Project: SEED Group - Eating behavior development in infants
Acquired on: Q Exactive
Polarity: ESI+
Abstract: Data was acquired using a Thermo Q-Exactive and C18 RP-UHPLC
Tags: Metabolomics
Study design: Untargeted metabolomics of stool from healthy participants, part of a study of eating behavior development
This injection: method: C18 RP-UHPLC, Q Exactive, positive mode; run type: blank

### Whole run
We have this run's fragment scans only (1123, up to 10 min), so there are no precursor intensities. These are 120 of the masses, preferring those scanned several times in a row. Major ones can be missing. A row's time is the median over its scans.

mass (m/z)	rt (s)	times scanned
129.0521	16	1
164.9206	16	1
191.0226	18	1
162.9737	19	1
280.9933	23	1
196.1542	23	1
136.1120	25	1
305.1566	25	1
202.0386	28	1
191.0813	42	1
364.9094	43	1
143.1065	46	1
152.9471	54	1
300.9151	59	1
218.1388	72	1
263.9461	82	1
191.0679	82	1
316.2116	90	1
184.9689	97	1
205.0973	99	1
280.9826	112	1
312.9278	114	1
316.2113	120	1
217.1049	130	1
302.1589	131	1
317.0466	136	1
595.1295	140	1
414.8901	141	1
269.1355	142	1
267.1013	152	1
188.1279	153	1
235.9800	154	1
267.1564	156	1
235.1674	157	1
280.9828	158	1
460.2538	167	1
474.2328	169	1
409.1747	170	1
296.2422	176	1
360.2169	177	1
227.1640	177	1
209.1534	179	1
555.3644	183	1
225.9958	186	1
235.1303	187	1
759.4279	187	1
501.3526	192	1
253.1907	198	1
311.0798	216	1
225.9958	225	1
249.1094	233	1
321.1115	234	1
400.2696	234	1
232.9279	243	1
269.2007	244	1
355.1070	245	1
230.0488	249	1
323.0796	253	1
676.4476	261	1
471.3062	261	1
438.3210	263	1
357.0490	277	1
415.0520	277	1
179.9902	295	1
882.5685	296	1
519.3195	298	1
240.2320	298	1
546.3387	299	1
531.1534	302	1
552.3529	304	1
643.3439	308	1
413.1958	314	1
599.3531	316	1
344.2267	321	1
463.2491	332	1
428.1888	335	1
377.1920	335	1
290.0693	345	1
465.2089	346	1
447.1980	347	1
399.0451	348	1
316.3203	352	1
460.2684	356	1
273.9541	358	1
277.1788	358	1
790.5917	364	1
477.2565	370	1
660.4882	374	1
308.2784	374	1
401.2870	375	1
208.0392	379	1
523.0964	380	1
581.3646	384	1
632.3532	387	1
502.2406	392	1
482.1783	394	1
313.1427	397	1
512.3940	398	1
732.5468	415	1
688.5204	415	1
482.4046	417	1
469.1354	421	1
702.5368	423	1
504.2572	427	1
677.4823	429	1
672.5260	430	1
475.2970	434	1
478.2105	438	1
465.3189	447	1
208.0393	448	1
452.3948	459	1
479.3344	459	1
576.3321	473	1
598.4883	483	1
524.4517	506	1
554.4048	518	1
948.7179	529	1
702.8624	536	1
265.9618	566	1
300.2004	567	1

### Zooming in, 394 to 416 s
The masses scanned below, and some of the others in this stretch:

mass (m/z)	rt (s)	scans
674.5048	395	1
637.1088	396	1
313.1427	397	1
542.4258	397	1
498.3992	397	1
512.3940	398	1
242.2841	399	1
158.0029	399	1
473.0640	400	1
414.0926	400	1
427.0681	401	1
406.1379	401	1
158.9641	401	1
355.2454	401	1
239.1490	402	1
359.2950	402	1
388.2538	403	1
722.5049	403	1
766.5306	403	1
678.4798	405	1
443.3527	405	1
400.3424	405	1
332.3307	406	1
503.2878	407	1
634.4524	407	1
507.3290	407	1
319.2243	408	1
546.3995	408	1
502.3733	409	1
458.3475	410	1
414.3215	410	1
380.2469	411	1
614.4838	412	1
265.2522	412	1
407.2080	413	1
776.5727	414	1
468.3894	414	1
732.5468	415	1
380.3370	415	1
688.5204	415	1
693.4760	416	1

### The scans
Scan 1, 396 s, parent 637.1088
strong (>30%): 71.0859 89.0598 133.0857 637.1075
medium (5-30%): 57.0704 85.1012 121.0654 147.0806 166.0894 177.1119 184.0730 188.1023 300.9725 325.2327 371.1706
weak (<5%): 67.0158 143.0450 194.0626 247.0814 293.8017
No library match. Formula: undetermined. Low-mass fragments fit 143.0450 C5H7N2O3+, 133.0857 C6H13O3+, 121.0654 C8H9O+, 89.0598 C4H9O2+, 85.1012 C6H13+, 71.0859 C5H11+, 57.0704 C4H9+.

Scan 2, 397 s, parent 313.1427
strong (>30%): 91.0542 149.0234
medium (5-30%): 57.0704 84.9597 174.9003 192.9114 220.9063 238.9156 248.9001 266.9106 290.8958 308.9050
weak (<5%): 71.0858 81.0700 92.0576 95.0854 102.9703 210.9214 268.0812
[M+H]+ of C19H20O4; probably Benzyl butyl phthalate, CCCCOC(=O)c1ccccc1C(=O)OCc1ccccc1 or a near isomer.
Annotated peaks: 149.0234 C8H5O3+; 91.0542 C7H7+; 57.0704 C4H9+

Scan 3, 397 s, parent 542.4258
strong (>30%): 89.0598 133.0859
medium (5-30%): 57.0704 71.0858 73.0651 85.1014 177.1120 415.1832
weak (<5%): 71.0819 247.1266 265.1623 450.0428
[M+NH4]+ of C27H56O9; a weak lead is CCCCCCCCCCCOCCOCCOCCOCCOCCOCCOCCOCCO or something close to it.
Annotated peaks: 177.1120 C8H17O4+; 133.0859 C6H13O3+; 89.0598 C4H9O2+; 85.1014 C6H13+; 73.0651 C4H9O+; 71.0858 C5H11+; 57.0704 C4H9+

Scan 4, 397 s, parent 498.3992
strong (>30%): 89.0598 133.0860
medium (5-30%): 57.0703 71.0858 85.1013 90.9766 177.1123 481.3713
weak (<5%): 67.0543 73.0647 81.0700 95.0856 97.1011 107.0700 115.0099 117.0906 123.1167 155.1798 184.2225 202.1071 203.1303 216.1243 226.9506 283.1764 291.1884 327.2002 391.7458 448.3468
[M+NH4]+ of C25H52O8; a weak lead is CCCCCCCCCCCOCCOCCOCCOCCOCCOCCOCCO or something close to it. Class: Organooxygen compounds.
Annotated peaks: 202.1071 C9H16NO4+; 177.1123 C8H17O4+; 133.0860 C6H13O3+; 123.1167 C9H15+; 89.0598 C4H9O2+; 85.1013 C6H13+; 81.0700 C6H9+; 71.0858 C5H11+; 57.0703 C4H9+

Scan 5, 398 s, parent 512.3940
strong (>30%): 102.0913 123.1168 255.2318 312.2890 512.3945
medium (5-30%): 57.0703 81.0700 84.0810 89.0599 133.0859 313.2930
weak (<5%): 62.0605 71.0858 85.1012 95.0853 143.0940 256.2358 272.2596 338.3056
Ion C29H54NO6+, likely [M+H]+ of C29H53NO6; structure open.
Ranked candidates for C29H53NO6 [M+H]+: CCCCCCCCCCCCCC(=O)OCCN1C(C)(C)CC(OC(=O)CCC(=O)O)CC1(C)C (in silico): 17%; other: 83%
Annotated peaks: 512.3945 C29H54NO6+ precursor; 338.3056 C21H40NO2+; 312.2890 C19H38NO2+; 255.2318 C16H31O2+; 123.1168 C9H15+; 102.0913 C5H12NO+; 95.0853 C7H11+; 84.0810 C5H10N+; 81.0700 C6H9+; 62.0605 C2H8NO+; 57.0703 C4H9+

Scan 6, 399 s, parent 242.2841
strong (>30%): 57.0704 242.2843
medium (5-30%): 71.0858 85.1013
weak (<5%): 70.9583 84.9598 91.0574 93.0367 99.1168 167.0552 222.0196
The ion is C16H36N+.
Annotated peaks: 242.2843 C16H36N+ precursor; 85.1013 C6H13+; 71.0858 C5H11+; 57.0704 C4H9+

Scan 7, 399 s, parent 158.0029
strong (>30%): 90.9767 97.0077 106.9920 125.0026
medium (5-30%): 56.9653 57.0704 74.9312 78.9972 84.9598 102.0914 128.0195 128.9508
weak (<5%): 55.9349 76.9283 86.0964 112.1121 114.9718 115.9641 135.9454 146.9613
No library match. Formula: undetermined.

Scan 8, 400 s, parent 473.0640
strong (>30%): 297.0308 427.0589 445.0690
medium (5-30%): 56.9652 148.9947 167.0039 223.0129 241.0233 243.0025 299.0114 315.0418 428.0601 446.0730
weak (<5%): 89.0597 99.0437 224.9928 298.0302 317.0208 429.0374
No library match. Formula: undetermined. Mass differences fit CO to 445.0690, CH2O2 to 427.0589, C6H8O6 to 297.0308.

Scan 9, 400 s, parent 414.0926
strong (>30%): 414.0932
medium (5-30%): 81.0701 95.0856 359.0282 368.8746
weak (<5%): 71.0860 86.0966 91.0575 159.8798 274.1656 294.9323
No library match. Formula: undetermined. Low-mass fragments fit 95.0856 C7H11+, 86.0966 C5H12N+, 81.0701 C6H9+, 71.0860 C5H11+.

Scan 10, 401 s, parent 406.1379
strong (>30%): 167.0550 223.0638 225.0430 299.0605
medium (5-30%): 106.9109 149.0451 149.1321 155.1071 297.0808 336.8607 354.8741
Reads as siloxane background ion.

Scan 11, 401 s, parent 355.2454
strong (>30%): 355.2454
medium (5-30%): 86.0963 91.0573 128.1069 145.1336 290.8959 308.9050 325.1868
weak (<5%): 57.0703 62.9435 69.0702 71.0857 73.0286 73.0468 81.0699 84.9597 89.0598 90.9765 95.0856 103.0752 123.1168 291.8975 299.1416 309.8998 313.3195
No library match. Formula: undetermined. Low-mass fragments fit 145.1336 C7H17N2O+, 128.1069 C7H14NO+, 123.1168 C9H15+, 103.0752 C5H11O2+, 95.0856 C7H11+, 89.0598 C4H9O2+, 86.0963 C5H12N+, 81.0699 C6H9+, 73.0286 C3H5O2+, 71.0857 C5H11+, 69.0702 C5H9+, 57.0703 C4H9+.

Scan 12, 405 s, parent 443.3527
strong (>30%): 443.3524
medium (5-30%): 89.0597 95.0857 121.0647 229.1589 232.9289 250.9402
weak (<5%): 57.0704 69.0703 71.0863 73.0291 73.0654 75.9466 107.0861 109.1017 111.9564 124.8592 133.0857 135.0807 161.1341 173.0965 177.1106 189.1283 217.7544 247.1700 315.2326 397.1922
Best ion formula, uncertain: C29H47O3+.
Ranked candidates for C29H46O3 [M+H]+: 7-dehydroporiferasterol peroxide, CCC(C=CC(C)C1CCC2C1(C)CCC1C23C=CC2(CC(O)CCC12C)OO3)C(C)C: 9%; CC(C)CCCC(C)C1CCC2C3CCC4(O)CC5OC(=O)C=C5CC4(C)C3CCC12C: 7%; CC(=O)OC1C=C2CC(=O)C3C(CCC4(C)C(C(C)CCCC(C)C)CCC34)C2(C)CC1: 6%; CC(=O)OC1CC(=O)C2(C)C(=CCC3C2CCC2(C)C(C(C)CCCC(C)C)CCC32)C1: 5%; other: 73%
Annotated peaks: 443.3524 C29H47O3+ precursor; 315.2326 C21H31O2+; 247.1700 C16H23O2+; 229.1589 C16H21O+; 189.1283 C13H17O+; 173.0965 C12H13O+; 135.0807 C9H11O+; 121.0647 C8H9O+; 109.1017 C8H13+; 107.0861 C8H11+; 95.0857 C7H11+; 73.0654 C4H9O+; 73.0291 C3H5O2+; 71.0863 C5H11+; 69.0703 C5H9+; 57.0704 C4H9+

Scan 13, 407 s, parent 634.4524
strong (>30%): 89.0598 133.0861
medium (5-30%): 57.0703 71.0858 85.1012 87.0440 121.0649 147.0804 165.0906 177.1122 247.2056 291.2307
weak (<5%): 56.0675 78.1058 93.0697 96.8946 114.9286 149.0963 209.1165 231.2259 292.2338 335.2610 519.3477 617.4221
C33H60O10, seen as [M+NH4]+. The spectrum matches Nonoxynol-9, CCCCCCCCCc1ccc(OCCOCCOCCOCCOCCOCCOCCOCCOCCO)cc1 (MSI level 2).
Annotated peaks: 291.2307 C19H31O2+ from *CCOCCOc1ccc(CCCCCCCCC)cc1; 247.2056 C17H27O+ from *CCOc1ccc(CCCCCCCCC)cc1; 209.1165 C12H17O3+; 177.1122 C8H17O4+ from *CCOCCOCCOCCO; 165.0906 C10H13O2+; 149.0963 C10H13O+; 147.0804 C10H11O+; 133.0861 C6H13O3+ from *CCOCCOCCO; 121.0649 C8H9O+; 93.0697 C7H9+; 89.0598 C4H9O2+ from *CCOCCO; 87.0440 C4H7O2+; 85.1012 C6H13+ from *CCCCCC; 71.0858 C5H11+ from *CCCCC; 57.0703 C4H9+ from *CCCC

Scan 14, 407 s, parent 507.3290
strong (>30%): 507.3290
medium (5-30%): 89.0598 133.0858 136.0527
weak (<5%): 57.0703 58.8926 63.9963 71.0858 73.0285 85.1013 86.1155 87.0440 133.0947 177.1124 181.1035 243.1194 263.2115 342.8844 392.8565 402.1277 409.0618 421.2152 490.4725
Ion C27H48NaO7+, likely [M+Na]+ of C27H48O7; structure open. This scan alone may not settle the call.
Ranked candidates for C27H48O7 [M+Na]+: CCCCCCC(C)(C)c1ccc(OCCOCCOCCOCCOCCOCCO)cc1: 32%; CCCCCCCCCc1ccc(OCCOCCOCCOCCOCCOCCO)cc1: 5%; other: 63%
Annotated peaks: 507.3290 C27H48NaO7+ precursor; 243.1194 C10H20NaO5+; 136.0527 C8H8O2+•; 87.0440 C4H7O2+; 85.1013 C6H13+; 73.0285 C3H5O2+; 71.0858 C5H11+; 57.0703 C4H9+

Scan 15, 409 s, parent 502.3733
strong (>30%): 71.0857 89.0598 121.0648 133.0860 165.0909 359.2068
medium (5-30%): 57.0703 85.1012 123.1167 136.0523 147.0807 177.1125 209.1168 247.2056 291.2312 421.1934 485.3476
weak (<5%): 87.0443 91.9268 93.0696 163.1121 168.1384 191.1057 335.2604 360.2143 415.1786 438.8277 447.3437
Appears at about the same time as scan 14, and together they fit one molecule, C27H48O7, as [M+Na]+ there and [M+NH4]+ here. So this ion is probably C27H52NO7+.
Annotated peaks: 485.3476 C27H49O7+ (loss of NH3); 359.2068 C18H31O7+; 247.2056 C17H27O+; 209.1168 C12H17O3+; 165.0909 C10H13O2+; 147.0807 C10H11O+; 136.0523 C8H8O2+•; 123.1167 C9H15+; 121.0648 C8H9O+; 87.0443 C4H7O2+; 85.1012 C6H13+; 71.0857 C5H11+; 57.0703 C4H9+

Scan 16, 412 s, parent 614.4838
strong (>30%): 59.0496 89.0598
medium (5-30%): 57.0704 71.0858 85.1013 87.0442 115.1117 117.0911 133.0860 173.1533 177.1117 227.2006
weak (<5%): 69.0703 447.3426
[M+NH4]+ of C31H64O10; a weak lead is CCCCCCCCCCCCCOCCOCCOCCOCCOCCOCCOCCOCCOCCO or something close to it.
Ranked candidates for C31H64O10 [M+NH4]+: CCCCCCCCCCCCCOCCOCCOCCOCCOCCOCCOCCOCCOCCO: 9%; CCCCCCCCCCOCC(C)OCC(C)OCC(C)OCCOCCOCCOCCOCCOCCO: 7%; CCCCCCCOCC(C)OCC(C)OCC(C)OCC(C)OCC(C)OCC(C)OCCOCCOCCO (in silico): 5%; other: 79%
Annotated peaks: 227.2006 C14H27O2+; 177.1117 C8H17O4+; 173.1533 C10H21O2+; 133.0860 C6H13O3+; 117.0911 C6H13O2+; 115.1117 C7H15O+; 89.0598 C4H9O2+; 87.0442 C4H7O2+; 85.1013 C6H13+; 71.0858 C5H11+; 59.0496 C3H7O+; 57.0704 C4H9+

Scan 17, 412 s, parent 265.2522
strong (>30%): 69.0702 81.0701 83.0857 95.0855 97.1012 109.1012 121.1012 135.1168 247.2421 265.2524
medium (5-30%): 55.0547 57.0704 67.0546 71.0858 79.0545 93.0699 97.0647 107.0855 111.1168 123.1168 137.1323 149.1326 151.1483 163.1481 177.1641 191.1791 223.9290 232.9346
The ion is C18H33O+.
Annotated peaks: 265.2524 C18H33O+ precursor; 247.2421 C18H31+ (loss of H2O); 191.1791 C14H23+ (loss of C4H10O); 177.1641 C13H21+ (loss of C5H12O); 163.1481 C12H19+; 151.1483 C11H19+; 149.1326 C11H17+; 137.1323 C10H17+; 135.1168 C10H15+; 123.1168 C9H15+; 121.1012 C9H13+; 111.1168 C8H15+; 109.1012 C8H13+; 107.0855 C8H11+; 97.1012 C7H13+; 97.0647 C6H9O+; 95.0855 C7H11+; 93.0699 C7H9+; 83.0857 C6H11+; 81.0701 C6H9+; 79.0545 C6H7+; 71.0858 C5H11+; 69.0702 C5H9+; 67.0546 C5H7+; 57.0704 C4H9+; 55.0547 C4H7+

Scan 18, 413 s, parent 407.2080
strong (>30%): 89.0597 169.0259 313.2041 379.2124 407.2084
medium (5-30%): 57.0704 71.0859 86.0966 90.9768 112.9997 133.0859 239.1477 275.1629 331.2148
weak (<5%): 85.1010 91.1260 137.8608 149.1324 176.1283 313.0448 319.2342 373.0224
Best ion formula, uncertain: C23H27N4O3+. This scan alone may not settle the call.
Annotated peaks: 407.2084 C23H27N4O3+ precursor; 379.2124 C22H27N4O2+ (loss of CO); 275.1629 C15H21N3O2+•; 176.1283 C8H18NO3+; 149.1324 C11H17+; 86.0966 C5H12N+; 85.1010 C6H13+; 71.0859 C5H11+; 57.0704 C4H9+

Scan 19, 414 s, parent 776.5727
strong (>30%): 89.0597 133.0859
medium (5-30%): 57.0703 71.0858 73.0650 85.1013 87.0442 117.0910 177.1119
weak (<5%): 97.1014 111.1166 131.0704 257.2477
Ion C38H82NO14+, likely [M+NH4]+ of C38H78O14; structure open. Class: Organooxygen compounds.
Ranked candidates for C38H78O14 [M+NH4]+: CCCCCCCCCCCCOCCOCCOCCOCCOCCOCCOCCOCCOCCOCCOCCOCCOCCO: 47%; other: 53%
Annotated peaks: 257.2477 C16H33O2+; 177.1119 C8H17O4+; 133.0859 C6H13O3+; 117.0910 C6H13O2+; 89.0597 C4H9O2+; 87.0442 C4H7O2+; 85.1013 C6H13+; 73.0650 C4H9O+; 71.0858 C5H11+; 57.0703 C4H9+

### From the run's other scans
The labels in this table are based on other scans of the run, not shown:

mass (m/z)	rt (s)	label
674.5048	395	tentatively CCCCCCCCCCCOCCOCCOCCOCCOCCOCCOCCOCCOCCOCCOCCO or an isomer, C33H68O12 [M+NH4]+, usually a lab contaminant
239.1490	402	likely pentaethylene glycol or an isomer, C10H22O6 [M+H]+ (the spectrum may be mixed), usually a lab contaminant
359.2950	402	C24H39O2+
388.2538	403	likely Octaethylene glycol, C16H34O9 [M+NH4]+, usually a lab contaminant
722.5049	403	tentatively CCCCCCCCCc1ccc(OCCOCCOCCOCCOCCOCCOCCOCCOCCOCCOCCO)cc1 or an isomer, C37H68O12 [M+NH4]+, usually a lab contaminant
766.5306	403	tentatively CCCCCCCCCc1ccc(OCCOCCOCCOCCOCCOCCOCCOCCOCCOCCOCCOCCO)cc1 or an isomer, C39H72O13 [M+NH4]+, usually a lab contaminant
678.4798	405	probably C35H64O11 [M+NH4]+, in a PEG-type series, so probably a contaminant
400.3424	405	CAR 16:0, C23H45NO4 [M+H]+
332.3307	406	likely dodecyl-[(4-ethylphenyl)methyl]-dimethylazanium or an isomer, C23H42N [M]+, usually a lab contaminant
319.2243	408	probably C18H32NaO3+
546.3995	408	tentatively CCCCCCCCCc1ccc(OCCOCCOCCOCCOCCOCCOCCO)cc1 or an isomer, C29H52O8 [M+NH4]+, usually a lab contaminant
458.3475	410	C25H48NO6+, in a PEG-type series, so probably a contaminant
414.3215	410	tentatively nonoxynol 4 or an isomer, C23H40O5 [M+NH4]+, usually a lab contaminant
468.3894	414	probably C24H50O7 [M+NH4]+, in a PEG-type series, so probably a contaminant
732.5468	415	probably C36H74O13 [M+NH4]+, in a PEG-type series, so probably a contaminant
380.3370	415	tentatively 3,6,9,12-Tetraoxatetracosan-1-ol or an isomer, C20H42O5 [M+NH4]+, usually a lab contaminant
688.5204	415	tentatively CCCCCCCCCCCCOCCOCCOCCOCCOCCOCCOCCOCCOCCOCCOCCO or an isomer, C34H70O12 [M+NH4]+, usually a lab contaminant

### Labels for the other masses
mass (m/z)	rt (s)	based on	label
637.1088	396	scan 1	unassigned
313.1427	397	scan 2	likely Benzyl butyl phthalate or an isomer, C19H20O4 [M+H]+, usually a lab contaminant
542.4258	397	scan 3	tentatively CCCCCCCCCCCOCCOCCOCCOCCOCCOCCOCCOCCO or an isomer, C27H56O9 [M+NH4]+, usually a lab contaminant
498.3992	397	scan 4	tentatively CCCCCCCCCCCOCCOCCOCCOCCOCCOCCOCCO or an isomer, C25H52O8 [M+NH4]+, usually a lab contaminant
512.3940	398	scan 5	probably C29H53NO6 [M+H]+
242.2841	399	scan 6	C16H36N+
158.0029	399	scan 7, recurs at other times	unassigned (perhaps background, or a peak's tail)
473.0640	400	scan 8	unassigned
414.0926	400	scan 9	unassigned
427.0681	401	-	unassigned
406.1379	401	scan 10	probably a siloxane background ion
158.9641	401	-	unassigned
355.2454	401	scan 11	unassigned
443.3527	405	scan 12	tentatively C29H47O3+
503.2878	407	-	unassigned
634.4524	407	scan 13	putatively Nonoxynol-9, C33H60O10 [M+NH4]+, usually a lab contaminant
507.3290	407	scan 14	probably C27H48O7 [M+Na]+
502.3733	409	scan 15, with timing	probably [M+NH4]+ of the molecule that gives 507.3290 (C27H48O7)
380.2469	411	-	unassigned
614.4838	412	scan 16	tentatively CCCCCCCCCCCCCOCCOCCOCCOCCOCCOCCOCCOCCOCCO or an isomer, C31H64O10 [M+NH4]+, usually a lab contaminant
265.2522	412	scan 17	C18H33O+
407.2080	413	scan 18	tentatively C23H27N4O3+
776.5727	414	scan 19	probably C38H78O14 [M+NH4]+, in a PEG-type series, so probably a contaminant
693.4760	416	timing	probably [M+Na]+ of the molecule that gives 688.5204 (C34H70O12), usually a lab contaminant

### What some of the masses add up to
- At 407 s, 2 masses probably come from one molecule, C27H48O7: 507.3290 [M+Na]+ and 502.3733 [M+NH4]+.
- At 415 s, 2 masses probably come from one molecule, tentatively CCCCCCCCCCCCOCCOCCOCCOCCOCCOCCOCCOCCOCCOCCOCCO or an isomer (C34H70O12), usually a lab contaminant: 688.5204 [M+NH4]+ and 693.4760 [M+Na]+.